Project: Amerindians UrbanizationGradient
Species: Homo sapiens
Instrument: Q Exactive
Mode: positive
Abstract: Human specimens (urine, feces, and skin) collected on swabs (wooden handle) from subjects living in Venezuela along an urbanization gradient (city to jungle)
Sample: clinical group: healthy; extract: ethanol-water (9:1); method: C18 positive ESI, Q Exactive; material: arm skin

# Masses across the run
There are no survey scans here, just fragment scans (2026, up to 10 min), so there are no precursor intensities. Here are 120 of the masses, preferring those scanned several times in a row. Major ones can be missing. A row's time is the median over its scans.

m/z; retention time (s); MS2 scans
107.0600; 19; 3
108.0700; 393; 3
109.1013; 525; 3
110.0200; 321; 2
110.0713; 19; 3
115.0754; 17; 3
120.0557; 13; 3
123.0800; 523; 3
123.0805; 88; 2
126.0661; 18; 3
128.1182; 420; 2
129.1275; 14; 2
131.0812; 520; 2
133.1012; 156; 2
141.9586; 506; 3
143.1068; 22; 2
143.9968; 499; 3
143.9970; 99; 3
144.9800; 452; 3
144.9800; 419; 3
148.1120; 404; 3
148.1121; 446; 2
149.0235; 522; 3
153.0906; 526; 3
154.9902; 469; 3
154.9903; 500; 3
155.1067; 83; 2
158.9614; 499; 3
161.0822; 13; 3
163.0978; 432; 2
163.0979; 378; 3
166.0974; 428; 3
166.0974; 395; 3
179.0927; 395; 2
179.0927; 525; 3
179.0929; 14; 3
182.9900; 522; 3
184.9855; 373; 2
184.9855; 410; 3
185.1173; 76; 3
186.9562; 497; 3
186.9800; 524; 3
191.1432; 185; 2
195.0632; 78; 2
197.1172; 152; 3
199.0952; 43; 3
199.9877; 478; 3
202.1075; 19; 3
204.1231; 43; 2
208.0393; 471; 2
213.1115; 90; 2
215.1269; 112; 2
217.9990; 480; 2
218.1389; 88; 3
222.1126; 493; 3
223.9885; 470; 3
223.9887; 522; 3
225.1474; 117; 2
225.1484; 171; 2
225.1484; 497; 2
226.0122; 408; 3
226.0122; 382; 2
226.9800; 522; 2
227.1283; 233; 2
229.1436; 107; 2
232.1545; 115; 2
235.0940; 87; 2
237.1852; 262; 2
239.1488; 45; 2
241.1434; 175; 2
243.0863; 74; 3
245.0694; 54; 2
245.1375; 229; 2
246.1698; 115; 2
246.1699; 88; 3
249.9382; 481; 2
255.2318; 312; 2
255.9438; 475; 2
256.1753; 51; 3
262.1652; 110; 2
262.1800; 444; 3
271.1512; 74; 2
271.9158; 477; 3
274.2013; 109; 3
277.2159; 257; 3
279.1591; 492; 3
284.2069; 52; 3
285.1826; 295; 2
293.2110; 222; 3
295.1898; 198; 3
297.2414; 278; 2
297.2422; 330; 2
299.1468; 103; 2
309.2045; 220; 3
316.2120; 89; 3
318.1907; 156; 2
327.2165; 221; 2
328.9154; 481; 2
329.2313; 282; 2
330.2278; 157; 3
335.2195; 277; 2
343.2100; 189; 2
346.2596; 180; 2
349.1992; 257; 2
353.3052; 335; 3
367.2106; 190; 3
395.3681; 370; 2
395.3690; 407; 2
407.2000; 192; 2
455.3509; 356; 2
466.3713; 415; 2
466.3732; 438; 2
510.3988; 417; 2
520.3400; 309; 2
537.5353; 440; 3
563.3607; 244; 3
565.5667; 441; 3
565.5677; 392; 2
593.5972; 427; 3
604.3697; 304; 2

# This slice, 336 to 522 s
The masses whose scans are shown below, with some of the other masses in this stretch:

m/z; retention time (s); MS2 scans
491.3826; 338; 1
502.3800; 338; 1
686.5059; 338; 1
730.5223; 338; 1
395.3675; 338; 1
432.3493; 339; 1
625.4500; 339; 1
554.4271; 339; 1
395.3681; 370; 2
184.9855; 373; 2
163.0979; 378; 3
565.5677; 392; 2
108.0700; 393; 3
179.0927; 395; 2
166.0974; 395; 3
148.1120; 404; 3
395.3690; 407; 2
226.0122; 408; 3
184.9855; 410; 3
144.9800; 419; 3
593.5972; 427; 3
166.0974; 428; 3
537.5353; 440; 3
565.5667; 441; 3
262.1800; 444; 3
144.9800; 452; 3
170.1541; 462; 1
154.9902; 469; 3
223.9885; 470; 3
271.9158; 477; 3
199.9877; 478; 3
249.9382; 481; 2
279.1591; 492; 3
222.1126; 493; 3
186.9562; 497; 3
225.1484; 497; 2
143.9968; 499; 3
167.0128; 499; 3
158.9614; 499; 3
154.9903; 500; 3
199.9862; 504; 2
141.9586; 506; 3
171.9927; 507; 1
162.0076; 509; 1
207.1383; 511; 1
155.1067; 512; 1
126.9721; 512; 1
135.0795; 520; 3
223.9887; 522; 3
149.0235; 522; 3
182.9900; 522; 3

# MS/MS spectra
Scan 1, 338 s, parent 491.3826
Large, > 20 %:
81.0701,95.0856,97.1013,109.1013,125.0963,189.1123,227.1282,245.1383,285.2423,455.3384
Fragments with one fitting formula: 109.1013 C8H13+, 97.1013 C7H13+, 95.0856 C7H11+, 81.0701 C6H9+.

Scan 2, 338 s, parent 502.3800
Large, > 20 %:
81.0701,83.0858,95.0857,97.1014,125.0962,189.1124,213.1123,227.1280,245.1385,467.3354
Fragments with one fitting formula: 97.1014 C7H13+, 95.0857 C7H11+, 83.0858 C6H11+, 81.0701 C6H9+.

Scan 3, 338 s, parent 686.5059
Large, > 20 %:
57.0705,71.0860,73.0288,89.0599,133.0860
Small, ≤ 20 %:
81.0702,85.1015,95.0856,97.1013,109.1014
C34H72NO12+; most likely C34H68O12 as [M+NH4]+. No structure assigned. A better scan would help confirm this. (p = 0.92).
Peaks: 57.0705 C4H9+; 71.0860 C5H11+; 73.0288 C3H5O2+; 81.0702 C6H9+; 85.1015 C6H13+; 89.0599 C4H9O2+; 95.0856 C7H11+; 97.1013 C7H13+; 109.1014 C8H13+
Chance of each structure for C34H68O12 [M+NH4]+: CCCCCCCCCCCCCOCCOCCOCCOCCOCCOCCOCCOCCOCCOCCC(=O)O 0.15; CCCCCCCCCCCCCOCCOCCOCCOCCOCCOCCOCCOCCOCCOCCOC=O (in silico) 0.11; other 0.74

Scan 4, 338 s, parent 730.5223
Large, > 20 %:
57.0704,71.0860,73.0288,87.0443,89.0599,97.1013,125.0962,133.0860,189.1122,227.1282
Fragments with one fitting formula: 97.1013 C7H13+, 89.0599 C4H9O2+, 87.0443 C4H7O2+, 73.0288 C3H5O2+, 71.0860 C5H11+, 57.0704 C4H9+. Commonly read as 89.0599 (polyethylene glycol unit), though other structures fit.

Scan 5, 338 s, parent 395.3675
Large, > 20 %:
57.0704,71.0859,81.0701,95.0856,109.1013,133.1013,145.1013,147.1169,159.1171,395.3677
C29H47+; most likely C29H50O2 as [M+H-2H2O]+. No structure assigned. (p = 0.86). Class: Steroids and steroid derivatives.
Peaks: 57.0704 C4H9+; 71.0859 C5H11+; 81.0701 C6H9+; 95.0856 C7H11+; 109.1013 C8H13+; 145.1013 C11H13+; 147.1169 C11H15+; 159.1171 C12H15+; 395.3677 precursor

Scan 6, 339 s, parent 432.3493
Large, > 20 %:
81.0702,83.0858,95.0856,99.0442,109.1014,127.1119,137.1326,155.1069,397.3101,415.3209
Formula candidates: C27H46NO3+, score 0.73. Assuming C27H46NO3+: fragments: 415.3209 C27H43O3+, 397.3101 C27H41O2+, 155.1069 C9H15O2+, 137.1326 C10H17+, 127.1119 C8H15O+, 109.1014 C8H13+, 99.0442 C5H7O2+, 95.0856 C7H11+, 83.0858 C6H11+, 81.0702 C6H9+.

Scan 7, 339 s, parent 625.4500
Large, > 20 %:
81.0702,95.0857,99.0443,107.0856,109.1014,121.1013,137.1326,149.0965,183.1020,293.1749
Tentative composition C32H65O11+. This ion alone may not settle the call. (p = 0.82).
Peaks: 81.0702 C6H9+; 95.0857 C7H11+; 99.0443 C5H7O2+; 107.0856 C8H11+; 109.1014 C8H13+; 137.1326 C10H17+; 149.0965 C10H13O+; 183.1020 C10H15O3+; 293.1749 C17H25O4+

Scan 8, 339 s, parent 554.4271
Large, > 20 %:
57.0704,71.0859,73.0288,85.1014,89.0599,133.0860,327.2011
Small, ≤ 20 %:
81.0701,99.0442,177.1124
C28H60NO9+; most likely C28H56O9 as [M+NH4]+. No structure assigned. A better scan would help confirm this. (p = 0.91).
Peaks: 57.0704 C4H9+; 71.0859 C5H11+; 73.0288 C3H5O2+; 81.0701 C6H9+; 85.1014 C6H13+; 89.0599 C4H9O2+; 99.0442 C5H7O2+; 177.1124 C8H17O4+; 327.2011 C14H31O8+
Chance of each structure for C28H56O9 [M+NH4]+: CCCCCCCCCCCCCC(=O)OCCOCCOCCOCCOCCOCCOCCO 0.23; other 0.77

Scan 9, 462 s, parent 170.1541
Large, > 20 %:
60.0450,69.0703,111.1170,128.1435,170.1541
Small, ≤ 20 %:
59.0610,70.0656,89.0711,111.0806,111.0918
C10H20NO+; most likely C10H19NO as [M+H]+. No structure assigned. (p = 0.82).
Peaks: 60.0450 C2H6NO+; 69.0703 C5H9+; 70.0656 C4H8N+; 111.0806 C7H11O+ loss of C3H9N; 111.1170 C8H15+ loss of C2H5NO; 128.1435 C8H18N+ loss of C2H2O; 170.1541 precursor

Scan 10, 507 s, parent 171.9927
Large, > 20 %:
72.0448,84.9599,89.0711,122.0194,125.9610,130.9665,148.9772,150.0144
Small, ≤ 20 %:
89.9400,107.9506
Probably not a sample metabolite as such: iron adduct ion, FeC4H8N2O2+. A better scan would help confirm this. (p = 0.92)

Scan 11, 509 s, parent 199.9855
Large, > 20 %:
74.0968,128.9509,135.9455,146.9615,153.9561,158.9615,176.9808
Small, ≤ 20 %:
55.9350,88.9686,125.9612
Reads as inorganic or metal-containing ion. (p = 0.80)

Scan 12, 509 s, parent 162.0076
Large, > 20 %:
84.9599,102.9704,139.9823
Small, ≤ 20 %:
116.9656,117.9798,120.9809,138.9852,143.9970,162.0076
Reads as inorganic or metal-containing ion. (p = 0.80)

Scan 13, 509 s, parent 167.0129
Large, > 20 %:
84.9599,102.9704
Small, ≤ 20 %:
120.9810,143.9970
Reads as inorganic or metal-containing ion. (p = 0.80)

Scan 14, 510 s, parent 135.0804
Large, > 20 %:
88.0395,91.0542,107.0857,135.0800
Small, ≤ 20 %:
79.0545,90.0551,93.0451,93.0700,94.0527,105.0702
The ion is C9H11O+. A better scan would help confirm this. (p = 0.98).
Peaks: 79.0545 C6H7+ loss of C3H4O; 91.0542 C7H7+ loss of C2H4O; 93.0700 C7H9+ loss of C2H2O; 105.0702 C8H9+ loss of CH2O; 107.0857 C8H11+ loss of CO; 135.0800 precursor

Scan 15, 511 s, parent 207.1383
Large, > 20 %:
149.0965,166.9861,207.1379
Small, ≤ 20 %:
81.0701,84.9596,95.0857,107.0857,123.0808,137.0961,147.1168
C13H19O2+; most likely C13H18O2 as [M+H]+. No structure assigned.

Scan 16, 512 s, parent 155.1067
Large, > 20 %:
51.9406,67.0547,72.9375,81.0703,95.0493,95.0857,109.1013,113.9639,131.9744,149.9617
The ion is C9H15O2+. A better scan would help confirm this. Some main peaks are unassigned, so the spectrum may be mixed.

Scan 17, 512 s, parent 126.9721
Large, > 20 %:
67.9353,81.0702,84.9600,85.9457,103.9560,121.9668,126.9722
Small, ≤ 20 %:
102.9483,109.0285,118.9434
Probably not a sample metabolite as such: chromium adduct ion, CrC2H5NO2+. (p = 0.77)

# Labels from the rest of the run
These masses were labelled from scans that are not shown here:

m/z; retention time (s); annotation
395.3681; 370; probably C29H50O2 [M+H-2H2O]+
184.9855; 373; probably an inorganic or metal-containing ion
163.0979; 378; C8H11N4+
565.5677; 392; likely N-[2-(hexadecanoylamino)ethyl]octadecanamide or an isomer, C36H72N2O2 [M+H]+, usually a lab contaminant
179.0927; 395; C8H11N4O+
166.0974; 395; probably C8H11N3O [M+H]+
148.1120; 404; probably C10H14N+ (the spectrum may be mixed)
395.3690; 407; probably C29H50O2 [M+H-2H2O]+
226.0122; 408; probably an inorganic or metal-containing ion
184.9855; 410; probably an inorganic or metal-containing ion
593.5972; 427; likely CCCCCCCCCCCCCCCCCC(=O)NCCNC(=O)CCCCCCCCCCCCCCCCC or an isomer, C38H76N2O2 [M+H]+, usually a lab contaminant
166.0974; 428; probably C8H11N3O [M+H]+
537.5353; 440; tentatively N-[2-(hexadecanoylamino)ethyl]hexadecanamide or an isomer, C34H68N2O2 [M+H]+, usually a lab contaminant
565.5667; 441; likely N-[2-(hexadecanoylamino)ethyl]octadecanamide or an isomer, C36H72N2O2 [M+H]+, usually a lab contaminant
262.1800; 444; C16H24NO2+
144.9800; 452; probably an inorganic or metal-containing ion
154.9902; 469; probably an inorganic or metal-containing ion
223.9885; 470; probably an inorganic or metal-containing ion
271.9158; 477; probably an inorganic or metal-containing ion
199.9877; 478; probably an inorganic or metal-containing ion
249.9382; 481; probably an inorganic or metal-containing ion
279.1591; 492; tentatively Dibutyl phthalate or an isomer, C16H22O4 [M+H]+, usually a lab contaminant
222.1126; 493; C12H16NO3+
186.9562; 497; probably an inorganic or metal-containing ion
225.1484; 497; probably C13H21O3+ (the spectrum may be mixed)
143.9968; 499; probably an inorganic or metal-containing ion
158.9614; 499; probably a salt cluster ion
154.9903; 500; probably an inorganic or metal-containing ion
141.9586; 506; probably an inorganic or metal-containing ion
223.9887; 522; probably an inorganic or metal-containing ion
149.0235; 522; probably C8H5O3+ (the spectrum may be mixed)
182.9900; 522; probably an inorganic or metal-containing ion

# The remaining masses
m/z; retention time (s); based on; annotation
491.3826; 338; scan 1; not assigned
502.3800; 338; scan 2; not assigned
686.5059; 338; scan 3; probably C34H68O12 [M+NH4]+, in a PEG-type series, so probably a contaminant
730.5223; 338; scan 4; not assigned
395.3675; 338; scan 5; probably C29H50O2 [M+H-2H2O]+
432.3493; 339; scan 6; not assigned
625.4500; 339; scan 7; tentatively C32H65O11+
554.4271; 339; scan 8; probably C28H56O9 [M+NH4]+, in a PEG-type series, so probably a contaminant
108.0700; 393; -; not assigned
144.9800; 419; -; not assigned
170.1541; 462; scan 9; probably C10H19NO [M+H]+
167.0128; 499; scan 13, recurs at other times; probably an inorganic or metal-containing ion (perhaps background, or a peak's tail)
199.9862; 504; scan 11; probably an inorganic or metal-containing ion
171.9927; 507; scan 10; probably an iron adduct ion
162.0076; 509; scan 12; probably an inorganic or metal-containing ion
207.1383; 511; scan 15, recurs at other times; probably C13H18O2 [M+H]+ (perhaps background, or a peak's tail)
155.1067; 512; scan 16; probably C9H15O2+ (the spectrum may be mixed)
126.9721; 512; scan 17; probably a chromium adduct ion
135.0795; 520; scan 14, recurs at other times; probably C9H11O+ (perhaps background, or a peak's tail)